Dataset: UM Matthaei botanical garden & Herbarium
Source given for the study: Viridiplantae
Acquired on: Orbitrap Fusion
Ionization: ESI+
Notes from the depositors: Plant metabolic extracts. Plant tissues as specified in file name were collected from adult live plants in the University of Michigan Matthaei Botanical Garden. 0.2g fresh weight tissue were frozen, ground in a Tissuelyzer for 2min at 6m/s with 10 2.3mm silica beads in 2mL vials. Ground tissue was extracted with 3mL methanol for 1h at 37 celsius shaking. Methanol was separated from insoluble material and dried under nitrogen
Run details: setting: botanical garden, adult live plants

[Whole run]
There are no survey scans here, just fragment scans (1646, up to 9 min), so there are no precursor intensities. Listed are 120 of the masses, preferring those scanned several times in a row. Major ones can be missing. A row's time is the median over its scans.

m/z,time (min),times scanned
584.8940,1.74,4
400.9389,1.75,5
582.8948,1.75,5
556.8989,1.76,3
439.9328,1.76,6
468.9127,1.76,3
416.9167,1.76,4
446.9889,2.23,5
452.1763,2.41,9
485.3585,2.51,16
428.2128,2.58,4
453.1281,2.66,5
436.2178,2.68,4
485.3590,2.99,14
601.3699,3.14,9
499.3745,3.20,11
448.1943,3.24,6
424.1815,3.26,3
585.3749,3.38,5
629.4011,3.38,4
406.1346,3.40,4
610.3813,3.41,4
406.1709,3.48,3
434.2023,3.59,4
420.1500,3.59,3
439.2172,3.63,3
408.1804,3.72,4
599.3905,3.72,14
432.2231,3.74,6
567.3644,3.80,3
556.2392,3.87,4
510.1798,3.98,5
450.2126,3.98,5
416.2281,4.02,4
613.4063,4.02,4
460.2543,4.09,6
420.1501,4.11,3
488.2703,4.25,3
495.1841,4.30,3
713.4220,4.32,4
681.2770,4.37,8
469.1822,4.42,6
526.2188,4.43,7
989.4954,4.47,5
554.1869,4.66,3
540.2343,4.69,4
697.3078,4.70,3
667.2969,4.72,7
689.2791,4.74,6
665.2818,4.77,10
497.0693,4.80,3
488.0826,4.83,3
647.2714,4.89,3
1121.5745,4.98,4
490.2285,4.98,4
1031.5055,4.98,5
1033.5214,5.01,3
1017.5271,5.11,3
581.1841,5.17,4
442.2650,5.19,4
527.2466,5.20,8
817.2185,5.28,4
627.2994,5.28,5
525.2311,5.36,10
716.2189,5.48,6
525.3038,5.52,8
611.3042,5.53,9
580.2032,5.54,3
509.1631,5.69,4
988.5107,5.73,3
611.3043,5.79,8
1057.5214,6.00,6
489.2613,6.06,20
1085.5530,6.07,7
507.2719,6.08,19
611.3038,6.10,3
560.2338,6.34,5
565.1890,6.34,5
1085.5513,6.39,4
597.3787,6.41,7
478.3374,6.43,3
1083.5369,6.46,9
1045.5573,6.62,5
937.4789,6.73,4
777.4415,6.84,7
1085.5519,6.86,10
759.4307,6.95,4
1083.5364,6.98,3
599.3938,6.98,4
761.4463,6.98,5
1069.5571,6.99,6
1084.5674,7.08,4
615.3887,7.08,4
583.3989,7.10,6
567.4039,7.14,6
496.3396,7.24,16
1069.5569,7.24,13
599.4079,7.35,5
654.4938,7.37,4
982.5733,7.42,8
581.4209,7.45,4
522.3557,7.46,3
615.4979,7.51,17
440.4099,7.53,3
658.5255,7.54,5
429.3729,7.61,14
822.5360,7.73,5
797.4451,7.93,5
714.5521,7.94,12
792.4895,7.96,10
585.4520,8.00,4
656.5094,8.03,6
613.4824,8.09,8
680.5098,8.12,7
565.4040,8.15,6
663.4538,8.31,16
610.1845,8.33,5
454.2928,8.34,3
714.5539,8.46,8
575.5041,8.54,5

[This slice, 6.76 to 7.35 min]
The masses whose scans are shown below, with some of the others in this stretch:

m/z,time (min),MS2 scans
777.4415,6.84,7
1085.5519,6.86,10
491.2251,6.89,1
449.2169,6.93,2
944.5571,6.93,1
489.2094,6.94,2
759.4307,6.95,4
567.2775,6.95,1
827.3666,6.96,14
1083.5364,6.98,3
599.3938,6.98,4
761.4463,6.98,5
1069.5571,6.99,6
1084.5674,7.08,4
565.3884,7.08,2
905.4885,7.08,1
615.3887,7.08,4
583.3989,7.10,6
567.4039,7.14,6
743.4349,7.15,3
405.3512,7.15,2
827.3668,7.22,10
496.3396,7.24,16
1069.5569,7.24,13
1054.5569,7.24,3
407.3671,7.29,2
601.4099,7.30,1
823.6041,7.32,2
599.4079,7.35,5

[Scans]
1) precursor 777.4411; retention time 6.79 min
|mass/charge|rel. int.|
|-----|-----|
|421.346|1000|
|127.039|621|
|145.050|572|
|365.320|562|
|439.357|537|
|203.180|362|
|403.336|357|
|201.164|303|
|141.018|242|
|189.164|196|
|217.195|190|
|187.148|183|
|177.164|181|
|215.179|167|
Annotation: The ion is C42H65O13+.
Assigned peaks:
  127.039: C6H7O3+
  141.018: C6H5O4+
  145.050: C6H9O4+
  177.164: C13H21+
  187.148: C14H19+
  189.164: C14H21+
  201.164: C15H21+
  203.180: C15H23+
  215.179: C16H23+
  217.195: C16H25+
  365.320: C27H41+
  403.336: C30H43+
  421.346: C30H45O+
  439.357: C30H47O2+

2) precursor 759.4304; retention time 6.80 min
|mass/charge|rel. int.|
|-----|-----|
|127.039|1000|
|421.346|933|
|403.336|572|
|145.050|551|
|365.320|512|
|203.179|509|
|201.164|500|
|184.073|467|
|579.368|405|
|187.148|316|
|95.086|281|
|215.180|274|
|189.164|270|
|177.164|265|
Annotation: Mass differences fit C6H12O6 to 579.368. Formula candidates: C42H63O12+ 0.52. If right, neutral C42H62O12, [M+H]+. Under C42H63O12+: fragments: 579.368 C36H51O6+, 421.346 C30H45O+, 403.336 C30H43+, 365.320 C27H41+, 215.180 C16H23+, 203.179 C15H23+, 201.164 C15H21+, 189.164 C14H21+, 187.148 C14H19+, 177.164 C13H21+, 145.050 C6H9O4+, 127.039 C6H7O3+, 95.086 C7H11+.

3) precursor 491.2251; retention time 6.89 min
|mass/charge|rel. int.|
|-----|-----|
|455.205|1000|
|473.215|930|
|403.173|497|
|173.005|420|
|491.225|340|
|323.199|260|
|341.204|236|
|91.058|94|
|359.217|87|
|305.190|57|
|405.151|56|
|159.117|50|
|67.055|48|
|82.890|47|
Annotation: Ion C24H36NaO9+, likely [M+Na]+ of C24H36O9; structure open.
Assigned peaks:
  67.055: C5H7+
  159.117: C12H15+
  173.005: C4H6NaO6+
  305.190: C22H25O+
  323.199: C20H28NaO2+
  403.173: C20H28NaO7+ (loss of C4H8O2)
  405.151: C19H26NaO8+ (loss of C5H10O)
  473.215: C24H34NaO8+ (loss of H2O)
  491.225: C24H36NaO9+ (precursor)

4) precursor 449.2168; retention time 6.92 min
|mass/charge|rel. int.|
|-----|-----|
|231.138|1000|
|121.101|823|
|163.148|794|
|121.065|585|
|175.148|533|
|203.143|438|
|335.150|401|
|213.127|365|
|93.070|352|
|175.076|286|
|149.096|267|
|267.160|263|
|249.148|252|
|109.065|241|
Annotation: The ion is C24H33O8+.
Assigned peaks:
  93.070: C7H9+
  109.065: C7H9O+
  121.065: C8H9O+
  121.101: C9H13+
  149.096: C10H13O+
  163.148: C12H19+
  175.076: C11H11O2+
  175.148: C13H19+
  203.143: C14H19O+
  213.127: C15H17O+
  231.138: C15H19O2+
  249.148: C15H21O3+
  267.160: C15H23O4+
  335.150: C18H23O6+

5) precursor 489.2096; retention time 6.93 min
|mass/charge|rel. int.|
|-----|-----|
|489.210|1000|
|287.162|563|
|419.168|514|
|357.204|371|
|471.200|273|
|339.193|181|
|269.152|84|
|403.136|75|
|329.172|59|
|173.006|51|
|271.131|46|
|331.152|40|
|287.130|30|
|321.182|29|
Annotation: Ion C24H34NaO9+, likely [M+Na]+ of C24H34O9; structure open.
Assigned peaks:
  173.006: C4H6NaO6+
  269.152: C16H22NaO2+
  271.131: C15H20NaO3+
  287.162: C16H24NaO3+
  321.182: C20H26NaO2+
  329.172: C18H26NaO4+
  331.152: C17H24NaO5+
  339.193: C20H28NaO3+
  357.204: C20H30NaO4+
  403.136: C19H24NaO8+ (loss of C5H10O)
  419.168: C20H28NaO8+ (loss of C4H6O)
  471.200: C24H32NaO8+ (loss of H2O)
  489.210: C24H34NaO9+ (precursor)

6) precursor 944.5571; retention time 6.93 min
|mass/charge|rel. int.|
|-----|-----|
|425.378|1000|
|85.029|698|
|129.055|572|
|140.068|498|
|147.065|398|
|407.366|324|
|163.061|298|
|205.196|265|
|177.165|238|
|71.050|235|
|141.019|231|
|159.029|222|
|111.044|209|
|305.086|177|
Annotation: Level 2: C48H78O17 | [M+NH4]+ | CC1OC(OC2C(OC3C(OC4CCC5(C)C(CCC6(C)C5CC=C5C7CC(C)(C)CC(O)C7(C)CCC56C)C4(C)C)OC(C(=O)O)C(O)C3O)OC(CO)C(O)C2O)C(O)C(O)C1O Regioisomers cannot be ruled out by MS2.
Assigned peaks:
  71.050: C4H7O+
  85.029: C4H5O2+
  111.044: C6H7O2+
  129.055: C6H9O3+
  141.019: C6H5O4+
  147.065: C6H11O4+
  159.029: C6H7O5+
  163.061: C6H11O5+
  177.165: C13H21+
  205.196: C15H25+
  305.086: C12H17O9+
  425.378: C30H49O+

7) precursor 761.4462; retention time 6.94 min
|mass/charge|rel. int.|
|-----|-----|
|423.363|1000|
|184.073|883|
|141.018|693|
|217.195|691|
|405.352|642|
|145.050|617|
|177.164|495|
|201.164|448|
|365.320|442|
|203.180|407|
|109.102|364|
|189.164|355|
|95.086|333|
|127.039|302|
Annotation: Fragments with one fitting formula: 145.050 C6H9O4+, 141.018 C6H5O4+, 127.039 C6H7O3+, 109.102 C8H13+, 95.086 C7H11+.

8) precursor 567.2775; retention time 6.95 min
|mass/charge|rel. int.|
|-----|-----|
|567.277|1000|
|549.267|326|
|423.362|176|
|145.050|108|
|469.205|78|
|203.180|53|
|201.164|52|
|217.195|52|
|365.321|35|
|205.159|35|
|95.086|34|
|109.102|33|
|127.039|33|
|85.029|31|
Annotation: Ion C27H44NaO11+, likely [M+Na]+ of C27H44O11; structure open. This scan alone may not settle the call.
Assigned peaks:
  85.029: C4H5O2+
  95.086: C7H11+
  109.102: C8H13+
  127.039: C6H7O3+
  145.050: C6H9O4+
  201.164: C15H21+
  203.180: C15H23+
  205.159: C14H21O+
  217.195: C16H25+
  469.205: C21H34NaO10+ (loss of C6H10O)
  549.267: C27H42NaO10+ (loss of H2O)
  567.277: C27H44NaO11+ (precursor)

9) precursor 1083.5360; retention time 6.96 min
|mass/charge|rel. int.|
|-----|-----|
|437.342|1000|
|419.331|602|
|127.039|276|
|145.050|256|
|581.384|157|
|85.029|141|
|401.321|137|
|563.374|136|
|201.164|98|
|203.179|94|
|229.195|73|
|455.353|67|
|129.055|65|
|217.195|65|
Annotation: Ion formula probably C54H83O22+. Likely class: Prenol lipids.
Assigned peaks:
  85.029: C4H5O2+
  127.039: C6H7O3+
  129.055: C6H9O3+
  145.050: C6H9O4+
  201.164: C15H21+
  203.179: C15H23+
  217.195: C16H25+
  229.195: C17H25+
  401.321: C30H41+
  419.331: C30H43O+
  437.342: C30H45O2+
  455.353: C30H47O3+

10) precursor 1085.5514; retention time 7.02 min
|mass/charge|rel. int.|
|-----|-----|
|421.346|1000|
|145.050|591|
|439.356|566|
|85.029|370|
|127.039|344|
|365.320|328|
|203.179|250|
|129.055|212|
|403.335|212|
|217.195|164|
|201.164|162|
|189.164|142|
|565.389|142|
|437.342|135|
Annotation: The ion is C54H85O22+.
Assigned peaks:
  85.029: C4H5O2+
  127.039: C6H7O3+
  129.055: C6H9O3+
  145.050: C6H9O4+
  189.164: C14H21+
  201.164: C15H21+
  203.179: C15H23+
  217.195: C16H25+
  365.320: C27H41+
  403.335: C30H43+
  421.346: C30H45O+
  437.342: C30H45O2+
  439.356: C30H47O2+

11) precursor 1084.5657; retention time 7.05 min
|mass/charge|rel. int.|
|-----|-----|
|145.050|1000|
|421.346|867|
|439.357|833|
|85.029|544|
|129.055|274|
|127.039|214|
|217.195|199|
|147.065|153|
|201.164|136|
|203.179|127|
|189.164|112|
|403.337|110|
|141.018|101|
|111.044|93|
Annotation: Ion formula probably C54H86NO21+. This ion alone may not settle the call.
Assigned peaks:
  85.029: C4H5O2+
  111.044: C6H7O2+
  127.039: C6H7O3+
  129.055: C6H9O3+
  141.018: C6H5O4+
  145.050: C6H9O4+
  147.065: C6H11O4+
  189.164: C14H21+
  201.164: C15H21+
  203.179: C15H23+
  217.195: C16H25+
  403.337: C30H43+
  421.346: C30H45O+
  439.357: C30H47O2+

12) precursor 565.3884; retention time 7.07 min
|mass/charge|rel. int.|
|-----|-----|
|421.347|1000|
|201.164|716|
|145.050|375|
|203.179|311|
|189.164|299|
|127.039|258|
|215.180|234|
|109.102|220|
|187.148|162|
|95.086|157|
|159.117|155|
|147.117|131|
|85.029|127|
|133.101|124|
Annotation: The ion is C36H53O5+.
Assigned peaks:
  85.029: C4H5O2+
  95.086: C7H11+
  109.102: C8H13+
  127.039: C6H7O3+
  133.101: C10H13+
  145.050: C6H9O4+
  147.117: C11H15+
  159.117: C12H15+
  187.148: C14H19+
  189.164: C14H21+
  201.164: C15H21+
  203.179: C15H23+
  215.180: C16H23+
  421.347: C30H45O+

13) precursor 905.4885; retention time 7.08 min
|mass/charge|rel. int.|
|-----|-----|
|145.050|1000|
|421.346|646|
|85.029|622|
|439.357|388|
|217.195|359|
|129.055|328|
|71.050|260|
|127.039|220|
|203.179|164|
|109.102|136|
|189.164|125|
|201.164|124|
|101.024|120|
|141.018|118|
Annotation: Ion formula probably C48H73O16+.
Assigned peaks:
  71.050: C4H7O+
  85.029: C4H5O2+
  101.024: C4H5O3+
  109.102: C8H13+
  127.039: C6H7O3+
  129.055: C6H9O3+
  141.018: C6H5O4+
  145.050: C6H9O4+
  189.164: C14H21+
  201.164: C15H21+
  203.179: C15H23+
  217.195: C16H25+
  421.346: C30H45O+
  439.357: C30H47O2+

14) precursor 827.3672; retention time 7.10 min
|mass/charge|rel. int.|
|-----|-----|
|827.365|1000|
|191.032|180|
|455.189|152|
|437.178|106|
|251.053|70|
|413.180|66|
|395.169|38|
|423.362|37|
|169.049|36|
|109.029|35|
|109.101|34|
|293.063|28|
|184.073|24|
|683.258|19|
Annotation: Ion C38H60NaO18+, likely [M+Na]+ of C38H60O18; structure open.
Assigned peaks:
  109.029: C6H5O2+
  109.101: C8H13+
  169.049: C8H9O4+
  191.032: C8H8NaO4+
  251.053: C10H12NaO6+
  293.063: C12H14NaO7+
  395.169: C18H28NaO8+
  437.178: C20H30NaO9+
  455.189: C20H32NaO10+
  827.365: C38H60NaO18+ (precursor)

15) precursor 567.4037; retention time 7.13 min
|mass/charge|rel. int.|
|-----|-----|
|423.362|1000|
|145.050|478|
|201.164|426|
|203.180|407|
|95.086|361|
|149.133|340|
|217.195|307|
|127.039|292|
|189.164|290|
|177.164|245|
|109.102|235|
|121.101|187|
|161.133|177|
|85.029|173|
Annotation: The ion is C36H55O5+.
Assigned peaks:
  85.029: C4H5O2+
  95.086: C7H11+
  109.102: C8H13+
  121.101: C9H13+
  127.039: C6H7O3+
  145.050: C6H9O4+
  149.133: C11H17+
  161.133: C12H17+
  177.164: C13H21+
  189.164: C14H21+
  201.164: C15H21+
  203.180: C15H23+
  217.195: C16H25+
  423.362: C30H47O+

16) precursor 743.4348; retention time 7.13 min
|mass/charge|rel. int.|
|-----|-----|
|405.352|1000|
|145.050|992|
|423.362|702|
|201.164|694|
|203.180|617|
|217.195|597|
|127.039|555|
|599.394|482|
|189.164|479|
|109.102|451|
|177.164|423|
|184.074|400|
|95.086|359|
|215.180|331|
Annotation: Fragments with one fitting formula: 145.050 C6H9O4+, 127.039 C6H7O3+, 109.102 C8H13+, 95.086 C7H11+. Formula candidates: C42H63O11+ 0.16; C40H64NaO11+ 0.09.

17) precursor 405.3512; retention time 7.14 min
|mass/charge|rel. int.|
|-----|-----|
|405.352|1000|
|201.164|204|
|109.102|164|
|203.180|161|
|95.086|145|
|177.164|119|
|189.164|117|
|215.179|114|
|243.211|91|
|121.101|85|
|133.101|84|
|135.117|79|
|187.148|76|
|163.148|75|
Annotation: The ion is C30H45+.
Assigned peaks:
  95.086: C7H11+
  109.102: C8H13+
  121.101: C9H13+
  133.101: C10H13+
  135.117: C10H15+
  163.148: C12H19+
  177.164: C13H21+
  187.148: C14H19+
  189.164: C14H21+
  201.164: C15H21+
  203.180: C15H23+
  215.179: C16H23+
  243.211: C18H27+
  405.352: C30H45+ (precursor)

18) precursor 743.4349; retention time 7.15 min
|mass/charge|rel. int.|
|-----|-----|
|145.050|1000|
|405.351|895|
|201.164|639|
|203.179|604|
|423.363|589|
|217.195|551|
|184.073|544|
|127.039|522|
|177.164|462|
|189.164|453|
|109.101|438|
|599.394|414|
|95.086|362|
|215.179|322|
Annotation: Fragments with one fitting formula: 127.039 C6H7O3+, 109.101 C8H13+, 95.086 C7H11+. Formula candidates: C42H63O11+ 0.19.

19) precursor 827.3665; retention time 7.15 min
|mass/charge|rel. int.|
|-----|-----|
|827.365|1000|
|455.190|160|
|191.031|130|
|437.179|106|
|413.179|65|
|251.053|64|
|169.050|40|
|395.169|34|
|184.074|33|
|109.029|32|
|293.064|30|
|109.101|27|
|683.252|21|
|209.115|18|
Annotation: Ion C38H60NaO18+, likely [M+Na]+ of C38H60O18; structure open.
Assigned peaks:
  109.029: C6H5O2+
  109.101: C8H13+
  169.050: C8H9O4+
  191.031: C8H8NaO4+
  209.115: C10H18NaO3+
  251.053: C10H12NaO6+
  293.064: C12H14NaO7+
  395.169: C18H28NaO8+
  413.179: C18H30NaO9+
  437.179: C20H30NaO9+
  455.190: C20H32NaO10+
  683.252: C30H44NaO16+
  827.365: C38H60NaO18+ (precursor)

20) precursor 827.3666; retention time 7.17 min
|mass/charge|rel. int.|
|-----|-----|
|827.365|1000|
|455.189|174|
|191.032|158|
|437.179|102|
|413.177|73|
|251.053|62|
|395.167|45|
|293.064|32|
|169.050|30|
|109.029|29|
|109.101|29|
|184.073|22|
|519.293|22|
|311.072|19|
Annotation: Ion C38H60NaO18+, likely [M+Na]+ of C38H60O18; structure open.
Assigned peaks:
  109.029: C6H5O2+
  109.101: C8H13+
  169.050: C8H9O4+
  191.032: C8H8NaO4+
  251.053: C10H12NaO6+
  293.064: C12H14NaO7+
  311.072: C21H11O3+
  395.167: C18H28NaO8+
  413.177: C27H25O4+
  437.179: C20H30NaO9+
  455.189: C20H32NaO10+
  519.293: C27H44NaO8+
  827.365: C38H60NaO18+ (precursor)

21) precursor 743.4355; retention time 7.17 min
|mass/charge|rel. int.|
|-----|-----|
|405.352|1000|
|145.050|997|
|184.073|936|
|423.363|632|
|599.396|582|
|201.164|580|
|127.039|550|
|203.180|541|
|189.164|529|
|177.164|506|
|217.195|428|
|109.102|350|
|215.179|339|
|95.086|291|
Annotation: Fragments with one fitting formula: 127.039 C6H7O3+, 109.102 C8H13+, 95.086 C7H11+. Formula candidates: C42H63O11+ 0.49.

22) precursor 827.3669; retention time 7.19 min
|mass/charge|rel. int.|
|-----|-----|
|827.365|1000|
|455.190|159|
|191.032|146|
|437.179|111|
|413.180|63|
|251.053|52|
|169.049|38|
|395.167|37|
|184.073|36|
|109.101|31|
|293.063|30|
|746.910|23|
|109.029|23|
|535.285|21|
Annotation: Ion C38H60NaO18+, likely [M+Na]+ of C38H60O18; structure open.
Assigned peaks:
  109.029: C6H5O2+
  109.101: C8H13+
  169.049: C8H9O4+
  191.032: C8H8NaO4+
  251.053: C10H12NaO6+
  293.063: C12H14NaO7+
  395.167: C18H28NaO8+
  437.179: C20H30NaO9+
  455.190: C20H32NaO10+
  827.365: C38H60NaO18+ (precursor)

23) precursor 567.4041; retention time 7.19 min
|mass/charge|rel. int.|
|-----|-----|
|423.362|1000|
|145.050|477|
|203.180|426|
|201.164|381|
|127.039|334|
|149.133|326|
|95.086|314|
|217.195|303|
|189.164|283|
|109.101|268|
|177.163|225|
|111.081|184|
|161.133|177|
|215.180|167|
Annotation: Ion formula probably C36H55O5+.
Assigned peaks:
  95.086: C7H11+
  109.101: C8H13+
  111.081: C7H11O+
  127.039: C6H7O3+
  145.050: C6H9O4+
  149.133: C11H17+
  161.133: C12H17+
  177.163: C13H21+
  189.164: C14H21+
  201.164: C15H21+
  203.180: C15H23+
  215.180: C16H23+
  217.195: C16H25+
  423.362: C30H47O+

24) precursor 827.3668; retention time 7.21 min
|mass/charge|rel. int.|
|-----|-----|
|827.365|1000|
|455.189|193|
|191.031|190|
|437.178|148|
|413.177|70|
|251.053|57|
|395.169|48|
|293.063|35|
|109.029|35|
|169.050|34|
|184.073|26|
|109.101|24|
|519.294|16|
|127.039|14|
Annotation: Ion C38H60NaO18+, likely [M+Na]+ of C38H60O18; structure open.
Assigned peaks:
  109.029: C6H5O2+
  109.101: C8H13+
  127.039: C6H7O3+
  169.050: C8H9O4+
  191.031: C8H8NaO4+
  251.053: C10H12NaO6+
  293.063: C12H14NaO7+
  413.177: C18H30NaO9+
  437.178: C20H30NaO9+
  455.189: C20H32NaO10+
  827.365: C38H60NaO18+ (precursor)

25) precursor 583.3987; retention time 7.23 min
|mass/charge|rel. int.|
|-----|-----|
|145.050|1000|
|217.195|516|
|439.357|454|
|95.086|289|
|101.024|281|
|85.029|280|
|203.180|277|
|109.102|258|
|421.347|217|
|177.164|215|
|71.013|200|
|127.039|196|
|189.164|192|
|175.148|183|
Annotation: Ion formula probably C36H55O6+.
Assigned peaks:
  71.013: C3H3O2+
  85.029: C4H5O2+
  95.086: C7H11+
  101.024: C4H5O3+
  109.102: C8H13+
  127.039: C6H7O3+
  145.050: C6H9O4+
  175.148: C13H19+
  177.164: C13H21+
  189.164: C14H21+
  203.180: C15H23+
  217.195: C16H25+
  421.347: C30H45O+
  439.357: C30H47O2+

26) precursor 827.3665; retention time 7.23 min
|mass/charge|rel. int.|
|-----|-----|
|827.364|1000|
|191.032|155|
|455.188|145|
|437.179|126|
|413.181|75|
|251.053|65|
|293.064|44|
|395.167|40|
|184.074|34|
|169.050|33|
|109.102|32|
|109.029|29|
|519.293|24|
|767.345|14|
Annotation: Ion C38H60NaO18+, likely [M+Na]+ of C38H60O18; structure open.
Assigned peaks:
  109.029: C6H5O2+
  109.102: C8H13+
  169.050: C8H9O4+
  191.032: C8H8NaO4+
  251.053: C10H12NaO6+
  293.064: C12H14NaO7+
  395.167: C18H28NaO8+
  413.181: C20H29O9+
  437.179: C20H30NaO9+
  455.188: C20H32NaO10+
  519.293: C27H44NaO8+
  767.345: C36H56NaO16+ (loss of C2H4O2)
  827.364: C38H60NaO18+ (precursor)

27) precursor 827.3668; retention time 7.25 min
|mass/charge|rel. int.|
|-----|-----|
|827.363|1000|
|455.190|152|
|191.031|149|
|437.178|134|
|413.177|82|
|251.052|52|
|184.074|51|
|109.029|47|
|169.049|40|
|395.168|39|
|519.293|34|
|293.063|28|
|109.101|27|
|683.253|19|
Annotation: Fragments with one fitting formula: 109.101 C8H13+, 109.029 C6H5O2+.

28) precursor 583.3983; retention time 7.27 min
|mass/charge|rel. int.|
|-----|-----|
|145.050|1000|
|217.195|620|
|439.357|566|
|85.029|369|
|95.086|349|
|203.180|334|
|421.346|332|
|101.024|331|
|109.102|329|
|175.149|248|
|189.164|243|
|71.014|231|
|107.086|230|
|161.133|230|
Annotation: Ion formula probably C36H55O6+.
Assigned peaks:
  71.014: C3H3O2+
  85.029: C4H5O2+
  95.086: C7H11+
  101.024: C4H5O3+
  107.086: C8H11+
  109.102: C8H13+
  145.050: C6H9O4+
  161.133: C12H17+
  175.149: C13H19+
  189.164: C14H21+
  203.180: C15H23+
  217.195: C16H25+
  421.346: C30H45O+
  439.357: C30H47O2+

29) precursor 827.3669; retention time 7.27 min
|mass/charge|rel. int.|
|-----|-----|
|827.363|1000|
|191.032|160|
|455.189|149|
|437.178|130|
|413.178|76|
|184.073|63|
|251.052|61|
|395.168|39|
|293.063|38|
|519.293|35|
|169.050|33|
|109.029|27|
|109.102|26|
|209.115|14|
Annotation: Fragments with one fitting formula: 109.102 C8H13+, 109.029 C6H5O2+.

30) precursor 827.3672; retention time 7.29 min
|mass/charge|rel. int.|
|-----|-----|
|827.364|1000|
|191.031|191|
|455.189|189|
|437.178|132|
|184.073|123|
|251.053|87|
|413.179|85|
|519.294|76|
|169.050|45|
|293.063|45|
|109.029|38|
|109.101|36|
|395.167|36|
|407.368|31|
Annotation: Fragments with one fitting formula: 169.050 C8H9O4+, 109.101 C8H13+, 109.029 C6H5O2+.

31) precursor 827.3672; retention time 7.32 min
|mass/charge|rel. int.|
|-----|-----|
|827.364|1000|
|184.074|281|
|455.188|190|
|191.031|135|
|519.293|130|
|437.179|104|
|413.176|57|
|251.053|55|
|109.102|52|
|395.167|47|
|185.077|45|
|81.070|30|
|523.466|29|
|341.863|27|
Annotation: Fragments with one fitting formula: 109.102 C8H13+, 81.070 C6H9+.

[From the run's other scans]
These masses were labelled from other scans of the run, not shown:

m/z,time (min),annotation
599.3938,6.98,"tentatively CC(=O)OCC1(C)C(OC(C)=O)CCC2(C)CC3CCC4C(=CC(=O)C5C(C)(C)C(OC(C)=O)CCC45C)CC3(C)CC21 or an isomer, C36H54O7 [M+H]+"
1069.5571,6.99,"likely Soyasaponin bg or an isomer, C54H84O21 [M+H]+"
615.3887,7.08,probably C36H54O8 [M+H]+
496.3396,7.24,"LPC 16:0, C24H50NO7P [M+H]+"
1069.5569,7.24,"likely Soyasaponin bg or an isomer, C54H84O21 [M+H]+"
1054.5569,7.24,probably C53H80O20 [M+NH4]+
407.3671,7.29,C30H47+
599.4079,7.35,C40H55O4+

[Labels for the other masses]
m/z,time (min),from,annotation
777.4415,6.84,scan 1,C42H65O13+
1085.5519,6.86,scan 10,C54H85O22+
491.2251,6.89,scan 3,probably C24H36O9 [M+Na]+
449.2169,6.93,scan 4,C24H33O8+
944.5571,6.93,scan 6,"putatively CC1OC(OC2C(OC3C(OC4CCC5(C)C(CCC6(C)C5CC=C5C7CC(C)(C)CC(O)C7(C)CCC56C)C4(C)C)OC(C(=O)O)C(O)C3O)OC(CO)C(O)C2O)C(O)C(O)C1O or an isomer, C48H78O17 [M+NH4]+"
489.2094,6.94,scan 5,probably C24H34O9 [M+Na]+
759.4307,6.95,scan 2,no label
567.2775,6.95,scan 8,probably C27H44O11 [M+Na]+
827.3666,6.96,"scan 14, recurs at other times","probably C38H60O18 [M+Na]+ (perhaps background, or a peak's tail)"
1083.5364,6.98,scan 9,tentatively C54H83O22+
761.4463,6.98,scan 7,no label
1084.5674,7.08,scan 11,tentatively C54H86NO21+
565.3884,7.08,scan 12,C36H53O5+
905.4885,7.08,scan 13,tentatively C48H73O16+
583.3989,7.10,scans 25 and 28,tentatively C36H55O6+
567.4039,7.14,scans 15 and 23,C36H55O5+
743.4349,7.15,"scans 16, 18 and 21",no label
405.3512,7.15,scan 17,C30H45+
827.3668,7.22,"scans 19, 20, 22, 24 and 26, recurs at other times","probably C38H60O18 [M+Na]+ (perhaps background, or a peak's tail)"
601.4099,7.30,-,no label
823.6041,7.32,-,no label